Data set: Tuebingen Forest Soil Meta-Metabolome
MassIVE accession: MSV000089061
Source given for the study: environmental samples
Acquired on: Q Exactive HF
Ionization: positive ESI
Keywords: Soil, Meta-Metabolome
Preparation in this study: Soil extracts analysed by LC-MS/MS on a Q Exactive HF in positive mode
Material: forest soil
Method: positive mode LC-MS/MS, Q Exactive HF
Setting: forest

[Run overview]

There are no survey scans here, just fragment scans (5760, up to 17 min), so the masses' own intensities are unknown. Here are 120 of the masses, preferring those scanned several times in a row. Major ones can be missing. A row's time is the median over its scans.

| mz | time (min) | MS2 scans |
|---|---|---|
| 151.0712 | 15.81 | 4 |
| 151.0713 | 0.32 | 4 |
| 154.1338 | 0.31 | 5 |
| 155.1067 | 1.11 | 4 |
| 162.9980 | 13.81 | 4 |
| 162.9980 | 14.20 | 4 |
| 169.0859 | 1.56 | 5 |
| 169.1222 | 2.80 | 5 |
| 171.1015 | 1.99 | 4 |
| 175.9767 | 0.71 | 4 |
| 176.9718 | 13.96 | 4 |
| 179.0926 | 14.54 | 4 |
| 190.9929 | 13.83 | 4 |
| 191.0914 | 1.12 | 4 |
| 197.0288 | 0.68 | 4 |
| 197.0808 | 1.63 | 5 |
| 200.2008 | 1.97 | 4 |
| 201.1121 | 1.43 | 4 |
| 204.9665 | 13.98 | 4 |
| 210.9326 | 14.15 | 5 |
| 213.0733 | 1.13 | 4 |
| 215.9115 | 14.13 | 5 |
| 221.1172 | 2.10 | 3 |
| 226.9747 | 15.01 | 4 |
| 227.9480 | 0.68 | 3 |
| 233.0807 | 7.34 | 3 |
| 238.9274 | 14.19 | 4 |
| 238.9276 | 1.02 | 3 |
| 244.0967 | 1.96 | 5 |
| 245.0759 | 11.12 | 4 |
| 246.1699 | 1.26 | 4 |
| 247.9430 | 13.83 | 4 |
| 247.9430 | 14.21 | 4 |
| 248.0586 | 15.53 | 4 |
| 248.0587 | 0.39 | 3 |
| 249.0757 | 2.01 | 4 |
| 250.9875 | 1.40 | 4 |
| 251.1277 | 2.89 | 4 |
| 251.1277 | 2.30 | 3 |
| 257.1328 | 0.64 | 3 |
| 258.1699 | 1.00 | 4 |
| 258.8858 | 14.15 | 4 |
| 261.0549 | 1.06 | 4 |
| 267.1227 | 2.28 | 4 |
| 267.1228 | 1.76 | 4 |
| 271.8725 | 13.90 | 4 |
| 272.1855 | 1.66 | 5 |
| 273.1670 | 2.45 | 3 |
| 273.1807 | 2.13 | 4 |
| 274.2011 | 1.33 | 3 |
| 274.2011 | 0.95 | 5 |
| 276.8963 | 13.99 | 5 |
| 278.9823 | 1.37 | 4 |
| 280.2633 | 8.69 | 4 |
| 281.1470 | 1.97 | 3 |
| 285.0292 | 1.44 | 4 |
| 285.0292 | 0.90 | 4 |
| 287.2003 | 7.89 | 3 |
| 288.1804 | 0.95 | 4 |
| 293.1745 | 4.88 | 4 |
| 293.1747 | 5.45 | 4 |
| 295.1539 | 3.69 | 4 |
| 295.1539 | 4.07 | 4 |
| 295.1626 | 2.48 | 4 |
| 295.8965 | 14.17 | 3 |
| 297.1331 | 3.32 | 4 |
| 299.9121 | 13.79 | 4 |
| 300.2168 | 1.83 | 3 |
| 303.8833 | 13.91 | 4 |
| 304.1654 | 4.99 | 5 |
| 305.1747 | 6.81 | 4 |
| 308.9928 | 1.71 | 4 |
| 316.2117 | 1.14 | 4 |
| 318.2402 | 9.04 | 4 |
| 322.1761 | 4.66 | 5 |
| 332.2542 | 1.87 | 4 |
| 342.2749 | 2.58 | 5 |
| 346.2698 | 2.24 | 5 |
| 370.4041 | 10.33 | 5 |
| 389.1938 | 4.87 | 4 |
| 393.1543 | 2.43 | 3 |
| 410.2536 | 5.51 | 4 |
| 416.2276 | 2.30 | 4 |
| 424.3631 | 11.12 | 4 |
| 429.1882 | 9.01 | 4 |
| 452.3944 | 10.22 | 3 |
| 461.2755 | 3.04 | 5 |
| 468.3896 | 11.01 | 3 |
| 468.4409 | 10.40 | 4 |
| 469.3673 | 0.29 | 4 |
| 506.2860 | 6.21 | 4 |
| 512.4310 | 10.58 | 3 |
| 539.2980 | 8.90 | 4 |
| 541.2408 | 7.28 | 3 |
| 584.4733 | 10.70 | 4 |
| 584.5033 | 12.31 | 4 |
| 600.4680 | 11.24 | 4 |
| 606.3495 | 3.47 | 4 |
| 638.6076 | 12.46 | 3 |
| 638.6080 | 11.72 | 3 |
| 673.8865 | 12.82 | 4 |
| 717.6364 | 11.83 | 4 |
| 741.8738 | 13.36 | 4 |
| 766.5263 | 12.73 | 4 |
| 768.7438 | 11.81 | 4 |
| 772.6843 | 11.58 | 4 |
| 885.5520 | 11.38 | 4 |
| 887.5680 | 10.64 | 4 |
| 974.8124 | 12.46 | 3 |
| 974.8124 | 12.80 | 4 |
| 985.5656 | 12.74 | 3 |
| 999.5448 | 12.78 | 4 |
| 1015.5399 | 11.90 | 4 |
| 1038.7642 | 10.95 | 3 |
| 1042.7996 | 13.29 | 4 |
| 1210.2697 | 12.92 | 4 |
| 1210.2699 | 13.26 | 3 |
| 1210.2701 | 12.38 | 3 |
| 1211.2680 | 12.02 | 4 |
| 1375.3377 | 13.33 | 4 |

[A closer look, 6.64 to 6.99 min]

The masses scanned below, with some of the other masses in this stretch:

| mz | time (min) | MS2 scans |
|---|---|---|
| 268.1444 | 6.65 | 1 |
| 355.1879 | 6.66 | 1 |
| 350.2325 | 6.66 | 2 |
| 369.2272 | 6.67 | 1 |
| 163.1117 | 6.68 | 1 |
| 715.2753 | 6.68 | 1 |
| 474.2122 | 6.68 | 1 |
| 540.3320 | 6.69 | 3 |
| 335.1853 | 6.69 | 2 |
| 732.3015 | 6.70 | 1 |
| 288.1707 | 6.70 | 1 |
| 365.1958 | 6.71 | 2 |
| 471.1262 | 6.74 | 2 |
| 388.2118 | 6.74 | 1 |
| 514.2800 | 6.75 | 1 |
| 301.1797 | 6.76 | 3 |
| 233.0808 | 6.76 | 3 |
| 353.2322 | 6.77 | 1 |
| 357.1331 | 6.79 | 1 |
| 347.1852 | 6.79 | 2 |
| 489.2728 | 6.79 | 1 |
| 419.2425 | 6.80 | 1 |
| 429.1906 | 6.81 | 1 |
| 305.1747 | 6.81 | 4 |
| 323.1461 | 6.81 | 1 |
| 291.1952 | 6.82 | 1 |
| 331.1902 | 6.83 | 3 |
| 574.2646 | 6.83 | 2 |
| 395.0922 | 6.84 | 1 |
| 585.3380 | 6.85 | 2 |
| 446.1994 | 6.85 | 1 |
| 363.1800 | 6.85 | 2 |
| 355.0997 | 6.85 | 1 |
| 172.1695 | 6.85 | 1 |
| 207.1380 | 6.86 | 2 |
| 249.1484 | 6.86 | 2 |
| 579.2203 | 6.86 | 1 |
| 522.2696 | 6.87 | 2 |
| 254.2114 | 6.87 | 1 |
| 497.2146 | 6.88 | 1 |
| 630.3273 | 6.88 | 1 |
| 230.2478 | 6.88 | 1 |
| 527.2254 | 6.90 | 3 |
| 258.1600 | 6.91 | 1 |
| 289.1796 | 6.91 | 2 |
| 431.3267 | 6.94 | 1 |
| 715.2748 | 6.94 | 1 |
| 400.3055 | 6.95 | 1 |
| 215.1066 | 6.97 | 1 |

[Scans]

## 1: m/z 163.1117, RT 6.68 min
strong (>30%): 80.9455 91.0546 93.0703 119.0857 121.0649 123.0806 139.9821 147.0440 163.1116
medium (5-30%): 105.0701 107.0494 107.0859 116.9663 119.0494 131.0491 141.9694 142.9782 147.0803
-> C11H15O+; most likely C11H14O as [M+H]+. No structure assigned.
Assigned peaks:
- 163.1116 = C11H15O+ (precursor)
- 121.0649 = C8H9O+ (C3H6 lost)
- 119.0857 = C9H11+ (C2H4O lost)
- 119.0494 = C8H7O+ (C3H8 lost)
- 107.0859 = C8H11+ (C3H4O lost)
- 107.0494 = C7H7O+ (C4H8 lost)
- 105.0701 = C8H9+ (C3H6O lost)
- 93.0703 = C7H9+ (C4H6O lost)
- 91.0546 = C7H7+ (C4H8O lost)

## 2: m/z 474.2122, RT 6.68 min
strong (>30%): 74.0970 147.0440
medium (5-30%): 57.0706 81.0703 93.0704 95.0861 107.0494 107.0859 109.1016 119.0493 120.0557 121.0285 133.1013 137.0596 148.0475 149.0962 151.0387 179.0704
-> Tentative composition C25H32NO8+.
Assigned peaks:
- 179.0704 = C10H11O3+
- 151.0387 = C8H7O3+
- 147.0440 = C9H7O2+
- 137.0596 = C8H9O2+
- 121.0285 = C7H5O2+
- 119.0493 = C8H7O+
- 109.1016 = C8H13+
- 107.0859 = C8H11+
- 107.0494 = C7H7O+
- 95.0861 = C7H11+
- 93.0704 = C7H9+
- 81.0703 = C6H9+
- 57.0706 = C4H9+

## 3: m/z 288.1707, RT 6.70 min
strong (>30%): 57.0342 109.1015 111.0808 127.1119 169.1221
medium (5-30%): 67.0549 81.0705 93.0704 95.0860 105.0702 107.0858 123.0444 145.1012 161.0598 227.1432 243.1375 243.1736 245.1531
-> Ranked ion formulas (unconfirmed): C16H22N3O2+ 0.64. If right, neutral C16H21N3O2, [M+H]+. Assuming C16H22N3O2+: assigned ions: 169.1221 C10H17O2+, 161.0598 C10H9O2+, 127.1119 C8H15O+, 123.0444 C7H7O2+, 111.0808 C7H11O+, 109.1015 C8H13+, 107.0858 C8H11+, 105.0702 C8H9+, 95.0860 C7H11+, 93.0704 C7H9+, 81.0705 C6H9+, 67.0549 C5H7+, 57.0342 C3H5O+.

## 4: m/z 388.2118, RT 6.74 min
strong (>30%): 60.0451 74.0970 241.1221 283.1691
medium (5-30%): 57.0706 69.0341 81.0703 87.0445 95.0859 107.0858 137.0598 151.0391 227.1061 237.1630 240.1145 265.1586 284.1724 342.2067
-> Composition C22H30NO5+; not identified further.
Assigned peaks:
- 342.2067 = C21H28NO3+ (CH2O2 lost)
- 283.1691 = C19H23O2+
- 265.1586 = C19H21O+
- 241.1221 = C16H17O2+
- 240.1145 = C16H16O2+•
- 151.0391 = C8H7O3+
- 137.0598 = C8H9O2+
- 107.0858 = C8H11+
- 95.0859 = C7H11+
- 87.0445 = C4H7O2+
- 81.0703 = C6H9+
- 74.0970 = C4H12N+
- 69.0341 = C4H5O+
- 60.0451 = C2H6NO+
- 57.0706 = C4H9+

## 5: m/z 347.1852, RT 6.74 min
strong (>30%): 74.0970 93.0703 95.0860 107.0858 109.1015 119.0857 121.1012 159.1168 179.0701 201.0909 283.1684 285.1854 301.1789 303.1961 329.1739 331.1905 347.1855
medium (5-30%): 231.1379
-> Composition C20H27O5+; not identified further.
Assigned peaks:
- 347.1855 = C20H27O5+ (precursor)
- 303.1961 = C19H27O3+ (CO2 lost)
- 285.1854 = C19H25O2+ (CH2O3 lost)
- 231.1379 = C15H19O2+
- 201.0909 = C13H13O2+
- 179.0701 = C10H11O3+
- 119.0857 = C9H11+
- 109.1015 = C8H13+
- 107.0858 = C8H11+
- 95.0860 = C7H11+
- 93.0703 = C7H9+

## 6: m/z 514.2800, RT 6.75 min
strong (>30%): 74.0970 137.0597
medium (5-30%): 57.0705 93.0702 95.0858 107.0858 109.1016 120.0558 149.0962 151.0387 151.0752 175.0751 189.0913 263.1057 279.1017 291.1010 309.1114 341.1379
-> Low-mass fragments fit 120.0558 C6H6N3+, 109.1016 C8H13+, 107.0858 C8H11+, 95.0858 C7H11+, 93.0702 C7H9+, 74.0970 C4H12N+, 57.0705 C4H9+.

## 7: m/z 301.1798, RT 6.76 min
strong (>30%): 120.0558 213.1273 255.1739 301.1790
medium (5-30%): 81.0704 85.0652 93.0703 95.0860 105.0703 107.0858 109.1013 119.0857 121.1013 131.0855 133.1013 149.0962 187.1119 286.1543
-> Composition C19H25O3+; not identified further.
Assigned peaks:
- 301.1790 = C19H25O3+ (precursor)
- 213.1273 = C15H17O+ (C4H8O2 lost)
- 187.1119 = C13H15O+
- 119.0857 = C9H11+
- 109.1013 = C8H13+
- 107.0858 = C8H11+
- 105.0703 = C8H9+
- 95.0860 = C7H11+
- 93.0703 = C7H9+
- 85.0652 = C5H9O+
- 81.0704 = C6H9+

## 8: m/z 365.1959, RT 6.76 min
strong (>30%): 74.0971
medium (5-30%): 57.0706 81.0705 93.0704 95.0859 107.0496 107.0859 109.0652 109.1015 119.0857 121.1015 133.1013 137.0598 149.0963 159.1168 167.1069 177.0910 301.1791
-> C20H29O6+; most likely C20H28O6 as [M+H]+. No structure assigned.
Assigned peaks:
- 177.0910 = C11H13O2+
- 167.1069 = C10H15O2+
- 137.0598 = C8H9O2+
- 119.0857 = C9H11+
- 109.1015 = C8H13+
- 109.0652 = C7H9O+
- 107.0859 = C8H11+
- 107.0496 = C7H7O+
- 95.0859 = C7H11+
- 93.0704 = C7H9+
- 81.0705 = C6H9+
- 57.0706 = C4H9+

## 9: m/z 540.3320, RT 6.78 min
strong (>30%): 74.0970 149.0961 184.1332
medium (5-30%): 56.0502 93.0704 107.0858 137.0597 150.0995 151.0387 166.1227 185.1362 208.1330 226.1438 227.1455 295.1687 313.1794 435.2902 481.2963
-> Tentative composition C32H46NO6+. This spectrum alone may not be enough to confirm it.
Assigned peaks:
- 481.2963 = C30H41O5+ (C2H5NO lost)
- 435.2902 = C29H39O3+
- 226.1438 = C12H20NO3+
- 208.1330 = C12H18NO2+
- 184.1332 = C10H18NO2+
- 166.1227 = C10H16NO+
- 151.0387 = C8H7O3+
- 137.0597 = C8H9O2+
- 107.0858 = C8H11+
- 93.0704 = C7H9+

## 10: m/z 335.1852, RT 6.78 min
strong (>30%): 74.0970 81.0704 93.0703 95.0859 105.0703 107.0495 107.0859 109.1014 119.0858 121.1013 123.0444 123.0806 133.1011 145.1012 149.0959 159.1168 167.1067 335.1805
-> Composition C19H27O5+; not identified further.
Assigned peaks:
- 167.1067 = C10H15O2+
- 123.0444 = C7H7O2+
- 119.0858 = C9H11+
- 109.1014 = C8H13+
- 107.0859 = C8H11+
- 107.0495 = C7H7O+
- 105.0703 = C8H9+
- 95.0859 = C7H11+
- 93.0703 = C7H9+
- 81.0704 = C6H9+

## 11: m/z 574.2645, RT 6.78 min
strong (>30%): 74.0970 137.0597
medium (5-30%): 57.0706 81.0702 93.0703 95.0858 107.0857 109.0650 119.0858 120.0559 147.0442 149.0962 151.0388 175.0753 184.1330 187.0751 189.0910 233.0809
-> Composition C30H40NO10+; not identified further.
Assigned peaks:
- 233.0809 = C13H13O4+
- 189.0910 = C12H13O2+
- 187.0751 = C12H11O2+
- 184.1330 = C10H18NO2+
- 175.0753 = C11H11O2+
- 151.0388 = C8H7O3+
- 147.0442 = C9H7O2+
- 137.0597 = C8H9O2+
- 119.0858 = C9H11+
- 109.0650 = C7H9O+
- 107.0857 = C8H11+
- 95.0858 = C7H11+
- 93.0703 = C7H9+
- 81.0702 = C6H9+
- 57.0706 = C4H9+

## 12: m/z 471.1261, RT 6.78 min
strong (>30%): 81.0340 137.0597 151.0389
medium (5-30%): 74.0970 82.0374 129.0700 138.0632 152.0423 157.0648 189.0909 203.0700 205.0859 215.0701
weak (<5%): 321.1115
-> Low-mass fragments fit 157.0648 C11H9O+, 151.0389 C8H7O3+, 129.0700 C10H9+, 81.0340 C5H5O+, 74.0970 C4H12N+.

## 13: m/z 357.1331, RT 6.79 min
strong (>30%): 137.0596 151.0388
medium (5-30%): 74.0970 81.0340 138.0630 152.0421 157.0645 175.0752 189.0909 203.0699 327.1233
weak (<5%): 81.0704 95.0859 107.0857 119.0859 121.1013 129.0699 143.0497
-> C20H21O6+; most likely C20H20O6 as [M+H]+. No structure assigned.
Structure candidates, most likely first:
- Pluviatilol, COc1cc(C2OCC3C(c4ccc5c(c4)OCO5)OCC23)ccc1O as [M+H]+ (24%)
- 6-hydroxypinoresinol, COc1cc(C2OCC3C2COC3(O)c2ccc(O)c(OC)c2)ccc1O as [M+H-H2O]+ (9%)
- none of these (67%)
Assigned peaks:
- 327.1233 = C19H19O5+ (CH2O lost)
- 203.0699 = C12H11O3+
- 189.0909 = C12H13O2+
- 175.0752 = C11H11O2+
- 157.0645 = C11H9O+
- 151.0388 = C8H7O3+
- 143.0497 = C10H7O+
- 137.0596 = C8H9O2+
- 129.0699 = C10H9+
- 119.0859 = C9H11+
- 107.0857 = C8H11+
- 95.0859 = C7H11+
- 81.0704 = C6H9+
- 81.0340 = C5H5O+

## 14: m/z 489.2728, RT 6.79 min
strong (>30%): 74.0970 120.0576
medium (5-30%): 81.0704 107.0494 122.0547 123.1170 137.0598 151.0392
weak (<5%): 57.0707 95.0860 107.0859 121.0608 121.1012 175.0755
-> Low-mass fragments fit 123.1170 C9H15+, 107.0494 C7H7O+, 81.0704 C6H9+, 74.0970 C4H12N+.

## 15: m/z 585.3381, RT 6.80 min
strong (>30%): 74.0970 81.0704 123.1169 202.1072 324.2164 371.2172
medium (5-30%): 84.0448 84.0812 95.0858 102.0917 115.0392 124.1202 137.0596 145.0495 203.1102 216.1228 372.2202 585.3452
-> Low-mass fragments fit 123.1169 C9H15+, 115.0392 C5H7O3+, 102.0917 C5H12NO+, 95.0858 C7H11+, 84.0812 C5H10N+, 84.0448 C4H6NO+, 81.0704 C6H9+, 74.0970 C4H12N+.

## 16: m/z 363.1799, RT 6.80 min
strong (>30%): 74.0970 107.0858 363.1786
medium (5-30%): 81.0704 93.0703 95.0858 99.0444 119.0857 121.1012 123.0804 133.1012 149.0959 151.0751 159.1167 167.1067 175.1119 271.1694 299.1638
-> Neutral losses: CH2O2 + H2O to 299.1638. Low-mass fragments fit 119.0857 C9H11+, 107.0858 C8H11+, 99.0444 C5H7O2+, 95.0858 C7H11+, 93.0703 C7H9+, 81.0704 C6H9+, 74.0970 C4H12N+.

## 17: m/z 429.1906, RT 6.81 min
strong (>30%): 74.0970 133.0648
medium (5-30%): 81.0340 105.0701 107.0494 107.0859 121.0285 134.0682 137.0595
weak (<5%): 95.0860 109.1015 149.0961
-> C24H29O7+; most likely C24H28O7 as [M+H]+. No structure assigned.
Assigned peaks:
- 137.0595 = C8H9O2+
- 133.0648 = C9H9O+
- 121.0285 = C7H5O2+
- 109.1015 = C8H13+
- 107.0859 = C8H11+
- 107.0494 = C7H7O+
- 105.0701 = C8H9+
- 95.0860 = C7H11+
- 81.0340 = C5H5O+

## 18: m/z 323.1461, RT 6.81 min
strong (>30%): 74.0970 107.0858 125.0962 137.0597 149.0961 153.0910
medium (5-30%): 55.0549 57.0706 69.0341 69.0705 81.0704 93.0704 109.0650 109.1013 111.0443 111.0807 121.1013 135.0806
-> Low-mass fragments fit 125.0962 C8H13O+, 111.0807 C7H11O+, 111.0443 C6H7O2+, 109.1013 C8H13+, 109.0650 C7H9O+, 107.0858 C8H11+, 93.0704 C7H9+, 81.0704 C6H9+, 74.0970 C4H12N+, 69.0705 C5H9+, 69.0341 C4H5O+.

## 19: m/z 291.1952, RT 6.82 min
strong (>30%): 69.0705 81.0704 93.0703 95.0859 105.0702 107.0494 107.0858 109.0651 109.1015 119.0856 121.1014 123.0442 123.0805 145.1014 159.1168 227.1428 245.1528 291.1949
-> Composition C18H27O3+; not identified further.
Assigned peaks:
- 291.1949 = C18H27O3+ (precursor)
- 227.1428 = C16H19O+
- 123.0442 = C7H7O2+
- 119.0856 = C9H11+
- 109.1015 = C8H13+
- 109.0651 = C7H9O+
- 107.0858 = C8H11+
- 107.0494 = C7H7O+
- 105.0702 = C8H9+
- 95.0859 = C7H11+
- 93.0703 = C7H9+
- 81.0704 = C6H9+
- 69.0705 = C5H9+

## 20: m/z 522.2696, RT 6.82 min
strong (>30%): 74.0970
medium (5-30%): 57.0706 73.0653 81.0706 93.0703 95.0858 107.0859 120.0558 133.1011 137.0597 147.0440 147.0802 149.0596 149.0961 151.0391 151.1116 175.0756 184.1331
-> Tentative composition C27H40NO9+.
Assigned peaks:
- 184.1331 = C10H18NO2+
- 175.0756 = C11H11O2+
- 151.1116 = C10H15O+
- 151.0391 = C8H7O3+
- 149.0596 = C9H9O2+
- 147.0440 = C9H7O2+
- 137.0597 = C8H9O2+
- 107.0859 = C8H11+
- 95.0858 = C7H11+
- 93.0703 = C7H9+
- 81.0706 = C6H9+
- 73.0653 = C4H9O+
- 57.0706 = C4H9+

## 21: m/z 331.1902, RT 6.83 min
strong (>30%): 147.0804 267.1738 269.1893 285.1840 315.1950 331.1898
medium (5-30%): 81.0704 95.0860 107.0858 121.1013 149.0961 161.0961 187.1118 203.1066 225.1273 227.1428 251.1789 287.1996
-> Composition C20H27O4+; not identified further.
Assigned peaks:
- 331.1898 = C20H27O4+ (precursor)
- 227.1428 = C16H19O+
- 225.1273 = C16H17O+
- 203.1066 = C13H15O2+
- 187.1118 = C13H15O+
- 161.0961 = C11H13O+
- 107.0858 = C8H11+
- 95.0860 = C7H11+
- 81.0704 = C6H9+

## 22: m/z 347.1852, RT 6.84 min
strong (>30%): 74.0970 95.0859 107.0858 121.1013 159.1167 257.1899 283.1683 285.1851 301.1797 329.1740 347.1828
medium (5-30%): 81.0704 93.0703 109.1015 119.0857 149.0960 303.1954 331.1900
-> Neutral losses: CO2 to 303.1954, CH2O2 to 301.1797. Low-mass fragments fit 119.0857 C9H11+, 109.1015 C8H13+, 107.0858 C8H11+, 95.0859 C7H11+, 93.0703 C7H9+, 81.0704 C6H9+, 74.0970 C4H12N+.

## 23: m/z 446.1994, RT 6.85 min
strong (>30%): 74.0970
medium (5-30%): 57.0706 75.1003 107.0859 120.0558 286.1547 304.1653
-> Low-mass fragments fit 120.0558 C6H6N3+, 107.0859 C8H11+, 74.0970 C4H12N+.

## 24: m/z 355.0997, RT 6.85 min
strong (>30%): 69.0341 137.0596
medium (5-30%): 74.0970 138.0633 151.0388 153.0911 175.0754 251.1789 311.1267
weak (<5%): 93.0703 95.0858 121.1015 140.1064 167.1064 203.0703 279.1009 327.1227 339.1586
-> Tentative composition C14H20NaO9+. This spectrum alone may not be enough to confirm it.
Assigned peaks:
- 203.0703 = C12H11O3+
- 175.0754 = C11H11O2+
- 167.1064 = C10H15O2+
- 153.0911 = C9H13O2+
- 151.0388 = C8H7O3+
- 137.0596 = C8H9O2+
- 95.0858 = C7H11+
- 93.0703 = C7H9+
- 69.0341 = C4H5O+

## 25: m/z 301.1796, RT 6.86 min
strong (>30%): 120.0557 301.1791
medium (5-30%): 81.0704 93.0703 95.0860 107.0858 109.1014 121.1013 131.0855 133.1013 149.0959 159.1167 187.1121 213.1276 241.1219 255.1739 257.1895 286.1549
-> Composition C19H25O3+; not identified further.
Assigned peaks:
- 301.1791 = C19H25O3+ (precursor)
- 241.1219 = C16H17O2+ (C3H8O lost)
- 213.1276 = C15H17O+ (C4H8O2 lost)
- 187.1121 = C13H15O+
- 109.1014 = C8H13+
- 107.0858 = C8H11+
- 95.0860 = C7H11+
- 93.0703 = C7H9+
- 81.0704 = C6H9+

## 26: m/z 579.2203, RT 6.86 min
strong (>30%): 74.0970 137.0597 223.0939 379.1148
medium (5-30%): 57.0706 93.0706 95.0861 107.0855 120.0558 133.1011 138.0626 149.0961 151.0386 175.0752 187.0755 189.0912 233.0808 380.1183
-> Composition C30H36NaO10+; not identified further. Another ion of the same compound would help confirm this.

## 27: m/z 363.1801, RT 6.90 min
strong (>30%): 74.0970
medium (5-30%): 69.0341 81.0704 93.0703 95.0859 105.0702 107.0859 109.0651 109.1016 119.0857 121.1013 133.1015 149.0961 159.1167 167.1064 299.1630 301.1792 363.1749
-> Composition C20H27O6+; not identified further.
Assigned peaks:
- 167.1064 = C10H15O2+
- 119.0857 = C9H11+
- 109.1016 = C8H13+
- 109.0651 = C7H9O+
- 107.0859 = C8H11+
- 105.0702 = C8H9+
- 95.0859 = C7H11+
- 93.0703 = C7H9+
- 81.0704 = C6H9+
- 69.0341 = C4H5O+

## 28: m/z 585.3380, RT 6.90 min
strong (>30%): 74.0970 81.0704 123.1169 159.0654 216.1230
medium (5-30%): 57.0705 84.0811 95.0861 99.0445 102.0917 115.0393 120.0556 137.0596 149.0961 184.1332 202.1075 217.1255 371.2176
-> Low-mass fragments fit 159.0654 C7H11O4+, 123.1169 C9H15+, 120.0556 C6H6N3+, 115.0393 C5H7O3+, 102.0917 C5H12NO+, 99.0445 C5H7O2+, 95.0861 C7H11+, 84.0811 C5H10N+, 81.0704 C6H9+, 74.0970 C4H12N+. Ranked ion formulas (unconfirmed): C29H49N2O10+ 0.48.

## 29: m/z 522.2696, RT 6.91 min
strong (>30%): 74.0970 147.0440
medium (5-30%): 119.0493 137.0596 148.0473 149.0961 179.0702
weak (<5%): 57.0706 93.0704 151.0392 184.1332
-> Tentative composition C27H40NO9+.
Assigned peaks:
- 184.1332 = C10H18NO2+
- 179.0702 = C10H11O3+
- 151.0392 = C8H7O3+
- 147.0440 = C9H7O2+
- 137.0596 = C8H9O2+
- 119.0493 = C8H7O+
- 93.0704 = C7H9+
- 57.0706 = C4H9+

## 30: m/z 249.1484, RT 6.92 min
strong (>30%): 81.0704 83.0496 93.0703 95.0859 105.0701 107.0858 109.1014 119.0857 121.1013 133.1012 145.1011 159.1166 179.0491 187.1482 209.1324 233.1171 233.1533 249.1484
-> C15H21O3+; most likely C15H20O3 as [M+H]+. No structure assigned.
Assigned peaks:
- 249.1484 = C15H21O3+ (precursor)
- 233.1171 = C14H17O3+ (CH4 lost)
- 187.1482 = C14H19+ (CH2O3 lost)
- 119.0857 = C9H11+
- 109.1014 = C8H13+
- 107.0858 = C8H11+
- 105.0701 = C8H9+
- 95.0859 = C7H11+
- 93.0703 = C7H9+
- 83.0496 = C5H7O+
- 81.0704 = C6H9+

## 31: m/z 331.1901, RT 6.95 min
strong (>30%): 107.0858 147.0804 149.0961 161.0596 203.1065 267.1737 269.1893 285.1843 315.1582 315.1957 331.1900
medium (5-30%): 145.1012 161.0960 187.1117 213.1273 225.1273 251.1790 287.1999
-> Composition C20H27O4+; not identified further.
Assigned peaks:
- 331.1900 = C20H27O4+ (precursor)
- 251.1790 = C19H23+ (CH4O4 lost)
- 225.1273 = C16H17O+
- 213.1273 = C15H17O+
- 203.1065 = C13H15O2+
- 187.1117 = C13H15O+
- 161.0960 = C11H13O+
- 161.0596 = C10H9O2+
- 107.0858 = C8H11+

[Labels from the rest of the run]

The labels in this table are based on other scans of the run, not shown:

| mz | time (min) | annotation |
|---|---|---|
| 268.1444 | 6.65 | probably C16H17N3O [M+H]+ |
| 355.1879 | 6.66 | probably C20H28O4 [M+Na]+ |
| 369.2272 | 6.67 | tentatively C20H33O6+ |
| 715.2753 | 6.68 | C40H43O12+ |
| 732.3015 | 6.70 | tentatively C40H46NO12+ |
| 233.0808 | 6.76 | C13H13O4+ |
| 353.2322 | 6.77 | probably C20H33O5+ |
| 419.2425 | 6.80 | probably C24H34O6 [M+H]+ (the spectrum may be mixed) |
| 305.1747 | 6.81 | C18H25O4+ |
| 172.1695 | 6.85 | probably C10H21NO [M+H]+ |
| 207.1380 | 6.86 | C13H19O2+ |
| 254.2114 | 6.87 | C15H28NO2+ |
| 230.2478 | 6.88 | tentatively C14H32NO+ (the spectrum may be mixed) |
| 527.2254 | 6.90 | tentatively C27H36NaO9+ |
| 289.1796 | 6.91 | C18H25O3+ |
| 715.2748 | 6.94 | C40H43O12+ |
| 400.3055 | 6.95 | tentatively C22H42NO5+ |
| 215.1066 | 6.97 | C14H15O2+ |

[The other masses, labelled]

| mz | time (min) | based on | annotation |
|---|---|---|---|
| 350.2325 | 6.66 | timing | probably [M+NH4]+ of the molecule that gives 355.1879 (C20H28O4) |
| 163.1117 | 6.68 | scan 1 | probably C11H14O [M+H]+ |
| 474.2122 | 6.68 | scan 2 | tentatively C25H32NO8+ |
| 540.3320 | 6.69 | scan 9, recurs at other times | tentatively C32H46NO6+ (perhaps background, or a peak's tail) |
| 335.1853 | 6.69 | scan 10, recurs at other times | C19H27O5+ (perhaps background, or a peak's tail) |
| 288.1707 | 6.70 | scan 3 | unknown |
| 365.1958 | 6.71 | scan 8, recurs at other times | probably C20H28O6 [M+H]+ (perhaps background, or a peak's tail) |
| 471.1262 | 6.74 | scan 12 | unknown |
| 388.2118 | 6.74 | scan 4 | C22H30NO5+ |
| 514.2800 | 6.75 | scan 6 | unknown |
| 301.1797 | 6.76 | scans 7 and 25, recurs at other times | C19H25O3+ (perhaps background, or a peak's tail) |
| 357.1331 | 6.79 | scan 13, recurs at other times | probably C20H20O6 [M+H]+ (perhaps background, or a peak's tail) |
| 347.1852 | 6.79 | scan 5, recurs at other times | C20H27O5+ (perhaps background, or a peak's tail) |
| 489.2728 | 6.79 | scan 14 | unknown |
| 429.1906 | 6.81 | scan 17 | probably C24H28O7 [M+H]+ |
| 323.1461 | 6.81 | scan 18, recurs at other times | unknown (perhaps background, or a peak's tail) |
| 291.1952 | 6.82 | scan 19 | C18H27O3+ |
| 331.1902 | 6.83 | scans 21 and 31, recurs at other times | C20H27O4+ (perhaps background, or a peak's tail) |
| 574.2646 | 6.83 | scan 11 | C30H40NO10+ |
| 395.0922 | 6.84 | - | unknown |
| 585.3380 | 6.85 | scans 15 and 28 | unknown |
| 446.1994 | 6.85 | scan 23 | unknown |
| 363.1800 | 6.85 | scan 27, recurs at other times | C20H27O6+ (perhaps background, or a peak's tail) |
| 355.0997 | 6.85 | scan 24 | tentatively C14H20NaO9+ |
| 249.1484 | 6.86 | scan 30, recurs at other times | probably C15H20O3 [M+H]+ (perhaps background, or a peak's tail) |
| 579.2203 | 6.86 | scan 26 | probably C30H36NaO10+ |
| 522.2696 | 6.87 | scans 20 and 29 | tentatively C27H40NO9+ |
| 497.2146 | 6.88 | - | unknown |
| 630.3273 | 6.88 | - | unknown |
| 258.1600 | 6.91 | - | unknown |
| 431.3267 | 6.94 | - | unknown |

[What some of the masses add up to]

- At 6.66 min, 2 masses probably come from one molecule, C20H28O4: 355.1879 [M+Na]+ and 350.2325 [M+NH4]+.